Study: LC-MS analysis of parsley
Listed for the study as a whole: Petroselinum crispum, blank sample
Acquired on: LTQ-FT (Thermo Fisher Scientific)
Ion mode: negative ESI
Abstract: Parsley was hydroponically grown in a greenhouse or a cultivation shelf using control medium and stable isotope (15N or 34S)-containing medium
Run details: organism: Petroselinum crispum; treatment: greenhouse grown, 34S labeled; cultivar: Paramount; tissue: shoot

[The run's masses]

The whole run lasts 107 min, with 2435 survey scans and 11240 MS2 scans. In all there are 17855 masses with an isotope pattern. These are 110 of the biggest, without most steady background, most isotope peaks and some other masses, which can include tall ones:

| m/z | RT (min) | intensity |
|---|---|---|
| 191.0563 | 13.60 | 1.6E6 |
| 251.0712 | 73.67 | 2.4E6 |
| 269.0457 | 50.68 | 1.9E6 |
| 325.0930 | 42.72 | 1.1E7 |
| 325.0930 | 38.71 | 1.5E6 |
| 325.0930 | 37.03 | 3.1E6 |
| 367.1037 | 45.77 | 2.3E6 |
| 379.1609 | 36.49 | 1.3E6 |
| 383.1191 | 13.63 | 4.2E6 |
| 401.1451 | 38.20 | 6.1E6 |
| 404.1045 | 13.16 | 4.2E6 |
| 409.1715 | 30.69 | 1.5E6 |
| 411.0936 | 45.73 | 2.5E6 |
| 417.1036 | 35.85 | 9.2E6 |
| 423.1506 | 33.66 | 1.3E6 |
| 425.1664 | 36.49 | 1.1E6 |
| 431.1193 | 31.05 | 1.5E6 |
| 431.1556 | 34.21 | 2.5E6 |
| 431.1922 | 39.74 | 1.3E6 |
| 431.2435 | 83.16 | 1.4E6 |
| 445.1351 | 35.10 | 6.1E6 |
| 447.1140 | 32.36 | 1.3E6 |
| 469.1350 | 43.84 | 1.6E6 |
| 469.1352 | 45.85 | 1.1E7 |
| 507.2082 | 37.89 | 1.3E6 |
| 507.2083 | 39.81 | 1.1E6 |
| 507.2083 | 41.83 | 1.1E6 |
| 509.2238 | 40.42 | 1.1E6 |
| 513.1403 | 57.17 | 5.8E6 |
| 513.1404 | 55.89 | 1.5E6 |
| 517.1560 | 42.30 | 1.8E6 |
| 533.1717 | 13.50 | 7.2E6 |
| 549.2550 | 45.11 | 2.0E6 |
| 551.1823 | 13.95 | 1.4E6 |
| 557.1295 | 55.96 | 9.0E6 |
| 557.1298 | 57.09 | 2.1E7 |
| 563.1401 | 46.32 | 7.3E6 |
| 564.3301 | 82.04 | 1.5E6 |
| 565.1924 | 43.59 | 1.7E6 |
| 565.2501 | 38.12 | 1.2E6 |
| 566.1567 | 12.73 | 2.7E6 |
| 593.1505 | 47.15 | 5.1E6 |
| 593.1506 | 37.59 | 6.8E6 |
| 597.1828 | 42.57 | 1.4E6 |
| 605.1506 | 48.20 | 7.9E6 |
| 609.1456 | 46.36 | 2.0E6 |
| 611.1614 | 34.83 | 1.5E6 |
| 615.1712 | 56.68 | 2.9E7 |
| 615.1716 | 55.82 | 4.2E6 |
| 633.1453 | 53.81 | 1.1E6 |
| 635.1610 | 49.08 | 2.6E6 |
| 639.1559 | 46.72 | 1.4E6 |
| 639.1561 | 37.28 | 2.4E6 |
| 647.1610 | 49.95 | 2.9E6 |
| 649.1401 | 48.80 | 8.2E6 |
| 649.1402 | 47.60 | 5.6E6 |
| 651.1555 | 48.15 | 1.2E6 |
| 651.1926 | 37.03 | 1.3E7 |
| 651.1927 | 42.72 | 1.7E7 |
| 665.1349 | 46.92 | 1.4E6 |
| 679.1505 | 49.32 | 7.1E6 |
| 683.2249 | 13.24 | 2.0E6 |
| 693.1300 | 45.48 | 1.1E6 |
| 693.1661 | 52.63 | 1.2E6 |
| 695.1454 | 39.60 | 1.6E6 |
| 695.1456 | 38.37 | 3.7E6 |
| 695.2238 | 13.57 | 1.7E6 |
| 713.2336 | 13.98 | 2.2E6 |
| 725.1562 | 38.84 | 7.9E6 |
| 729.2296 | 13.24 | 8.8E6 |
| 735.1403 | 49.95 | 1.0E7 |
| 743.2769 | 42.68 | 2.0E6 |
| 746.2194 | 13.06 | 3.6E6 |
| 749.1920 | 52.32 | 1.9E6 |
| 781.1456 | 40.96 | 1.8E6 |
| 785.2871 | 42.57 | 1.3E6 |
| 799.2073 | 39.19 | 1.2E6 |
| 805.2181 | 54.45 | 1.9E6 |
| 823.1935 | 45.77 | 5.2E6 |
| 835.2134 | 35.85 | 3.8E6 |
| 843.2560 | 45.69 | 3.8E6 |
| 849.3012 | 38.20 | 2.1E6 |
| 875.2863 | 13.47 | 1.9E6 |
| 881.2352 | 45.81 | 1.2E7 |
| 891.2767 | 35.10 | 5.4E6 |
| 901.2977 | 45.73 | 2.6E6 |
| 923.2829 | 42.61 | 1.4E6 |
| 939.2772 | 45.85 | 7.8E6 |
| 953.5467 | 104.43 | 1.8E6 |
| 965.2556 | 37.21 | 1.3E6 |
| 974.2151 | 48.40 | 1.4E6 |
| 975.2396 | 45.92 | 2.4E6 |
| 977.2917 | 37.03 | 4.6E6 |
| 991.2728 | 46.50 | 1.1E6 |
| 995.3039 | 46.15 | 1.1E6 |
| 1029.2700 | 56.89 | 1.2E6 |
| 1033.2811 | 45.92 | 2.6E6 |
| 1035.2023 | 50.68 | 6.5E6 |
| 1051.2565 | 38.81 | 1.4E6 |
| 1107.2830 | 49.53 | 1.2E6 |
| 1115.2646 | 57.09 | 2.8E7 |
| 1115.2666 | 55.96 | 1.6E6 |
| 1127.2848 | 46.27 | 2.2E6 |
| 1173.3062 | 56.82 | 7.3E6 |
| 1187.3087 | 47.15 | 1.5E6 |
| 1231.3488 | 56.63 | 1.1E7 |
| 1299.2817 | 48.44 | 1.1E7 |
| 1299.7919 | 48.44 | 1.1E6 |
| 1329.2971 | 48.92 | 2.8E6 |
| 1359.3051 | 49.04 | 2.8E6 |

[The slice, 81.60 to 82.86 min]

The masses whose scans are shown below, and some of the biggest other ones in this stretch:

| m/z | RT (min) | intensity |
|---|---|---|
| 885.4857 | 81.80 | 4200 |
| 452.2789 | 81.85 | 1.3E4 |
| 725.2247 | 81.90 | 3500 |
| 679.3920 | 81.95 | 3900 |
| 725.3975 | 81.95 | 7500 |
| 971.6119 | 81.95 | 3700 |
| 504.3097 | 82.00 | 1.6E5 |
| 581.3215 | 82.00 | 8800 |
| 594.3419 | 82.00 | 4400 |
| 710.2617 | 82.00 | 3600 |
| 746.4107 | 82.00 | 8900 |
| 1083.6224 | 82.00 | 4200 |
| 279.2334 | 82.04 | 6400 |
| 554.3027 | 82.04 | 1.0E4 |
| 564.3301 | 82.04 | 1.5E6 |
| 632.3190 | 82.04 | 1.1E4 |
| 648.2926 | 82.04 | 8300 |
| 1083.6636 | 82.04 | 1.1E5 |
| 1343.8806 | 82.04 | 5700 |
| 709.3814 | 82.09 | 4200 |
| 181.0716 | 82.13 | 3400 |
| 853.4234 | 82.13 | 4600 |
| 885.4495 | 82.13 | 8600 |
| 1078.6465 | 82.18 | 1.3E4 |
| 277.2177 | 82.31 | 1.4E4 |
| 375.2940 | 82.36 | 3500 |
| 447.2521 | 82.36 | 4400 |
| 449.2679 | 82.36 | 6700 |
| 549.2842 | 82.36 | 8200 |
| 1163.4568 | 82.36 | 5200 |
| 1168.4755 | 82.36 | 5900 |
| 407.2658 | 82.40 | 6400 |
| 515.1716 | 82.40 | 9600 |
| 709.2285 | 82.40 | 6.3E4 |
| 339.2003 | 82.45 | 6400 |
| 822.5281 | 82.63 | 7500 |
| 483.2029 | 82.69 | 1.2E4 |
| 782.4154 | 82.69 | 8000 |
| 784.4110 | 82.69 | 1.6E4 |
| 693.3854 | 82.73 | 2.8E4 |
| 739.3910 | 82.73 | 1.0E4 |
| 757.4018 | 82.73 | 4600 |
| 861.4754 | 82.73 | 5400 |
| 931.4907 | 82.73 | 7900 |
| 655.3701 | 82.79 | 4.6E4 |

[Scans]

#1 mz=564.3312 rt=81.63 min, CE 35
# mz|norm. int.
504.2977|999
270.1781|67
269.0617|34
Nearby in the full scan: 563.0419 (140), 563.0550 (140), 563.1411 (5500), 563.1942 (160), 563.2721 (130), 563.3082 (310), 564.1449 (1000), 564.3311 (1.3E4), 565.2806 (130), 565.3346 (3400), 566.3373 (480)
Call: Tentative composition C27H51NO9P-. A better scan would help confirm this. Some main peaks are unassigned, so the spectrum may be mixed.

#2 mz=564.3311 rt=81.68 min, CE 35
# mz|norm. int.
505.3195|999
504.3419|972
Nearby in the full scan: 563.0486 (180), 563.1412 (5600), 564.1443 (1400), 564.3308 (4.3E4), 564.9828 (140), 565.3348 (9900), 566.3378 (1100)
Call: Tentative composition C27H51NO9P-. A better scan would help confirm this.

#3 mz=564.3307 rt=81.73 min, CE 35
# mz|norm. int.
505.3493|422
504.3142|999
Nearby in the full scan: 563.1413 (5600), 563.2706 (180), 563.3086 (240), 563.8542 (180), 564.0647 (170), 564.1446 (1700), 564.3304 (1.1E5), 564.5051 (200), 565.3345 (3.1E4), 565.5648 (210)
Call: Tentative composition C27H51NO9P-. A better scan would help confirm this.

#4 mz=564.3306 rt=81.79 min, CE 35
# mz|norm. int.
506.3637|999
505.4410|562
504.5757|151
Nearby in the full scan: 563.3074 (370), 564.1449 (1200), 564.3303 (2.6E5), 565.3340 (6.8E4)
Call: Tentative composition C27H51NO9P-. A better scan would help confirm this. Some main peaks are unassigned, so the spectrum may be mixed.

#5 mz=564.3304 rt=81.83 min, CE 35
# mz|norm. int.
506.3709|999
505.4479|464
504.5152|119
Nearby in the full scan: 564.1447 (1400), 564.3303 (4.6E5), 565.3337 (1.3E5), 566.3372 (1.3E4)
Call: Tentative composition C27H51NO9P-. A better scan would help confirm this. Some main peaks are unassigned, so the spectrum may be mixed.

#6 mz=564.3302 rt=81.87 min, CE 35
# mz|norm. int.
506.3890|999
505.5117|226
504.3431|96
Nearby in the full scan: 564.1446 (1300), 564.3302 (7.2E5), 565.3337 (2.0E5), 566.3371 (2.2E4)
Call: Tentative composition C27H51NO9P-. A better scan would help confirm this. Some main peaks are unassigned, so the spectrum may be mixed.

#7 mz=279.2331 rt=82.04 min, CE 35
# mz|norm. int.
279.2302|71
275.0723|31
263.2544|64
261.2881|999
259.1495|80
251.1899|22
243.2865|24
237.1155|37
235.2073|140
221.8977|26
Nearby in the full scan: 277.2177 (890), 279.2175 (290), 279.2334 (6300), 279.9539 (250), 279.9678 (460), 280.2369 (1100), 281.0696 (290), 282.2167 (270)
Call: Tentative composition C18H31O2-. Some main peaks are unassigned, so the spectrum may be mixed.

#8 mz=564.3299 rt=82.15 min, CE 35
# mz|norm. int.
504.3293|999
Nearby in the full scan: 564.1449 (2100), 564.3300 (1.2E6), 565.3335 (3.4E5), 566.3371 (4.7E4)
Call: Tentative composition C27H51NO9P-. A better scan would help confirm this.

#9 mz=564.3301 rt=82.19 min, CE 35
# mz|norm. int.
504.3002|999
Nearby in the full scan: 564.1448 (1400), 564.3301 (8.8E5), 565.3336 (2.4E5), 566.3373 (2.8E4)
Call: Tentative composition C27H51NO9P-. A better scan would help confirm this. Some main peaks are unassigned, so the spectrum may be mixed.

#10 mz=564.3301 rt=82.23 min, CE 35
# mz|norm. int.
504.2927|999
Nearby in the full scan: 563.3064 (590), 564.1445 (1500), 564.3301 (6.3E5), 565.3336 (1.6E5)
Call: Tentative composition C27H51NO9P-. A better scan would help confirm this. Some main peaks are unassigned, so the spectrum may be mixed.

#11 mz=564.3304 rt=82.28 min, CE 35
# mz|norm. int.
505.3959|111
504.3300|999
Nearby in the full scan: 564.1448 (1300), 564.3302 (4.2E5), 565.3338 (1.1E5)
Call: Tentative composition C27H51NO9P-. A better scan would help confirm this.

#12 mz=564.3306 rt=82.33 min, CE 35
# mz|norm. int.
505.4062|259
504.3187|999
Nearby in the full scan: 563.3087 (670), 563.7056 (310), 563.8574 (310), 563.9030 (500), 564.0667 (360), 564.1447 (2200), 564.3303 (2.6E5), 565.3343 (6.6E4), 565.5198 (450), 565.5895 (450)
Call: Tentative composition C27H51NO9P-.

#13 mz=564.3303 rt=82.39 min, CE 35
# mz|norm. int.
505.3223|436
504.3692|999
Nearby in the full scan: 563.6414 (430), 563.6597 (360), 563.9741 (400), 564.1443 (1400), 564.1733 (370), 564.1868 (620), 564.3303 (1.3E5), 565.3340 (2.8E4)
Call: Tentative composition C27H51NO9P-. A better scan would help confirm this. Some main peaks are unassigned, so the spectrum may be mixed.

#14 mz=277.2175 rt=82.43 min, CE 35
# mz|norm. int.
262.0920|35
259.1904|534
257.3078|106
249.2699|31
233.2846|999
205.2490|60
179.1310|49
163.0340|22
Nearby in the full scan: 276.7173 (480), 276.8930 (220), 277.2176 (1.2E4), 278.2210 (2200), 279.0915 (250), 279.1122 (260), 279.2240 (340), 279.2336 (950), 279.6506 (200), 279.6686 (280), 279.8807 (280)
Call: Tentative composition C18H29O2-. Some main peaks are unassigned, so the spectrum may be mixed.

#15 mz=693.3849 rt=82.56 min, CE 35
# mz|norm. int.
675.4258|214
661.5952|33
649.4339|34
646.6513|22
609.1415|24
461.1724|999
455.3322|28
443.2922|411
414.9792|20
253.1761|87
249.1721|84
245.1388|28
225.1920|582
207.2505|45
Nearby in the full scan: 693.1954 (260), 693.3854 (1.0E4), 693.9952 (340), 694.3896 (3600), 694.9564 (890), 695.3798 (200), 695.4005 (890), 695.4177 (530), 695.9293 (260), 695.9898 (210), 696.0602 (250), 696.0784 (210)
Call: Tentative composition C37H57O12-. A better scan would help confirm this. Some main peaks are unassigned, so the spectrum may be mixed.

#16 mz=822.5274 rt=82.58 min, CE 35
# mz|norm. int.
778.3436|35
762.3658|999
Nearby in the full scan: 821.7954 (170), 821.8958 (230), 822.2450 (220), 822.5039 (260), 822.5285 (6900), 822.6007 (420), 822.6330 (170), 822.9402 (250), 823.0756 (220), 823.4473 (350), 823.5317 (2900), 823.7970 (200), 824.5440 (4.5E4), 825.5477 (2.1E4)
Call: Tentative composition C45H77NO10P-. Some main peaks are unassigned, so the spectrum may be mixed.

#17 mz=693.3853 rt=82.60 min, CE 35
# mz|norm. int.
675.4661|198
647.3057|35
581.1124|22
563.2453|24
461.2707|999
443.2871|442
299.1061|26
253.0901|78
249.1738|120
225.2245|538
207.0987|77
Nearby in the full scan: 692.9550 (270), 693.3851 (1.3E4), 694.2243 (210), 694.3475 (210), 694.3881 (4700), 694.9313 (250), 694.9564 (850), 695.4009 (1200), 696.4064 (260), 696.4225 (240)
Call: Tentative composition C37H57O12-. A better scan would help confirm this. Some main peaks are unassigned, so the spectrum may be mixed.

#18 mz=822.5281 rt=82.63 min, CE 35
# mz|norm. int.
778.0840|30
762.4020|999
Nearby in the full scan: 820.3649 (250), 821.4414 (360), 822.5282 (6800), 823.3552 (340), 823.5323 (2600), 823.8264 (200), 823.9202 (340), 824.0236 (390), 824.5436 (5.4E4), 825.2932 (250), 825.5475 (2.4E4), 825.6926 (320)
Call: Tentative composition C45H77NO10P-. Some main peaks are unassigned, so the spectrum may be mixed.

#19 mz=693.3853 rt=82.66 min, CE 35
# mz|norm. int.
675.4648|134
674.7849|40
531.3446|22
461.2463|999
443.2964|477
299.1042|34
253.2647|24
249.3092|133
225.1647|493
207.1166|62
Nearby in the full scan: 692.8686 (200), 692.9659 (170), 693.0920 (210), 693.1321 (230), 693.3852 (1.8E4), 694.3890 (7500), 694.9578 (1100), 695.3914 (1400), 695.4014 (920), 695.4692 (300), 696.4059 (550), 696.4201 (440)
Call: Tentative composition C37H57O12-. A better scan would help confirm this. Some main peaks are unassigned, so the spectrum may be mixed.

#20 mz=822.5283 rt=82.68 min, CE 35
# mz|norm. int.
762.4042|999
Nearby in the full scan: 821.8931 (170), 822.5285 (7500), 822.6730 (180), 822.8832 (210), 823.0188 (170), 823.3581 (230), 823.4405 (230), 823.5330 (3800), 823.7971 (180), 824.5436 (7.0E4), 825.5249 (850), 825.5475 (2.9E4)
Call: Tentative composition C45H77NO10P-. Some main peaks are unassigned, so the spectrum may be mixed.

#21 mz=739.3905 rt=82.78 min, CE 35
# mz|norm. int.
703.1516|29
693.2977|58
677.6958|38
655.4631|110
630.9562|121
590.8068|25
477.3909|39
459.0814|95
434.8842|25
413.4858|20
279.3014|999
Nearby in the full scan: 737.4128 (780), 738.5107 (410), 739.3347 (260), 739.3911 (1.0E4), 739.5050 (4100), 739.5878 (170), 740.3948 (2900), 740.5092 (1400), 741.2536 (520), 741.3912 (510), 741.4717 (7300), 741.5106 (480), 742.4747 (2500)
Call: Tentative composition C38H59O14-. Another ion of the same compound would help confirm this. Some main peaks are unassigned, so the spectrum may be mixed.

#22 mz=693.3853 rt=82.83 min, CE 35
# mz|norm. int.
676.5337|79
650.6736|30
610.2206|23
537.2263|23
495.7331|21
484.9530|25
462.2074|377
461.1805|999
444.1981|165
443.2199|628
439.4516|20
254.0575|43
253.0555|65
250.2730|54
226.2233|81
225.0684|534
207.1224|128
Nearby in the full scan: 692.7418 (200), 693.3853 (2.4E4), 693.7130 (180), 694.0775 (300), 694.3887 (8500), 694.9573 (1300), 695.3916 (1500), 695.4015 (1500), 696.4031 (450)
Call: Tentative composition C37H57O12-. A better scan would help confirm this.

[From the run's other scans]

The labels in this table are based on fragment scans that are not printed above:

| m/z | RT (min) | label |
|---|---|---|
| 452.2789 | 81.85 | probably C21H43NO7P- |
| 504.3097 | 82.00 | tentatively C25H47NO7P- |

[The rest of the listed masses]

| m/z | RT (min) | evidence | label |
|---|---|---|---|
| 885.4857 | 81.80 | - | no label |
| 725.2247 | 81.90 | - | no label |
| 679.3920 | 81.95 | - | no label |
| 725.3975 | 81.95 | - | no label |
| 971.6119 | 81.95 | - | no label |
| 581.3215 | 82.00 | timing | probably [M+NO3]- of the molecule that gives 564.3301 (tentatively C26H50NO7P) |
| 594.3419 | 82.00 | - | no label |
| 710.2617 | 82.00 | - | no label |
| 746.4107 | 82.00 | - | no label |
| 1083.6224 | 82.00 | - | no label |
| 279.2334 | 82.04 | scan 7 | tentatively C18H31O2- (the spectrum may be mixed) |
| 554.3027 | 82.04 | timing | probably [M+Cl]- of the molecule that gives 564.3301 (tentatively C26H50NO7P) |
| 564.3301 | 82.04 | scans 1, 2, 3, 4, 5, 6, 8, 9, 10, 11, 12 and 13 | tentatively C27H51NO9P- (the spectrum may be mixed), which with 554.3027, 581.3215 and 632.3190 fits [M+HCOO]- of C26H50NO7P |
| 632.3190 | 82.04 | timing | probably [M+HCOO+HCOONa]- of the molecule that gives 564.3301 (tentatively C26H50NO7P) |
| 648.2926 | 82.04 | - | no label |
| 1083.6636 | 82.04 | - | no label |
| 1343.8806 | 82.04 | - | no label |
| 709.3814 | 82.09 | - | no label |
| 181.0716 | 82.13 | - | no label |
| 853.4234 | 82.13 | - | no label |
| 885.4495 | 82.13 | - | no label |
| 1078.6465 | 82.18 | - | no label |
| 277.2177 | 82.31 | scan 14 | tentatively C18H29O2- (the spectrum may be mixed) |
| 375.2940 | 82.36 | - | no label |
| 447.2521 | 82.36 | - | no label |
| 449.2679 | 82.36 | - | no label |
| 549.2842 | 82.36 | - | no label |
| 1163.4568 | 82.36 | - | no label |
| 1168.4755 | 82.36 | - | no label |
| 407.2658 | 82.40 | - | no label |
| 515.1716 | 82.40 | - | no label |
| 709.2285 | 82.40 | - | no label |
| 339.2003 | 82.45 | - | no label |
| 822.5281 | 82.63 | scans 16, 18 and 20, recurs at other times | tentatively C45H77NO10P- (the spectrum may be mixed) (perhaps background, or a peak's tail) |
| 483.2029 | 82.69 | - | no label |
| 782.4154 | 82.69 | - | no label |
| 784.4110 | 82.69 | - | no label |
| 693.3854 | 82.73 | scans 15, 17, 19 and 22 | tentatively C37H57O12- (the spectrum may be mixed) |
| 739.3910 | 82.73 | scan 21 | tentatively C38H59O14- (the spectrum may be mixed) |
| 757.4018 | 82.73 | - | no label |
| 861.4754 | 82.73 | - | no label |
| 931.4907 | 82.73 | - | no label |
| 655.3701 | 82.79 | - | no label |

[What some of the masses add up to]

- At 82.04 min, 4 masses probably come from one molecule, C26H50NO7P: 564.3301 [M+HCOO]-, 554.3027 [M+Cl]-, 581.3215 [M+NO3]- and 632.3190 [M+HCOO+HCOONa]-.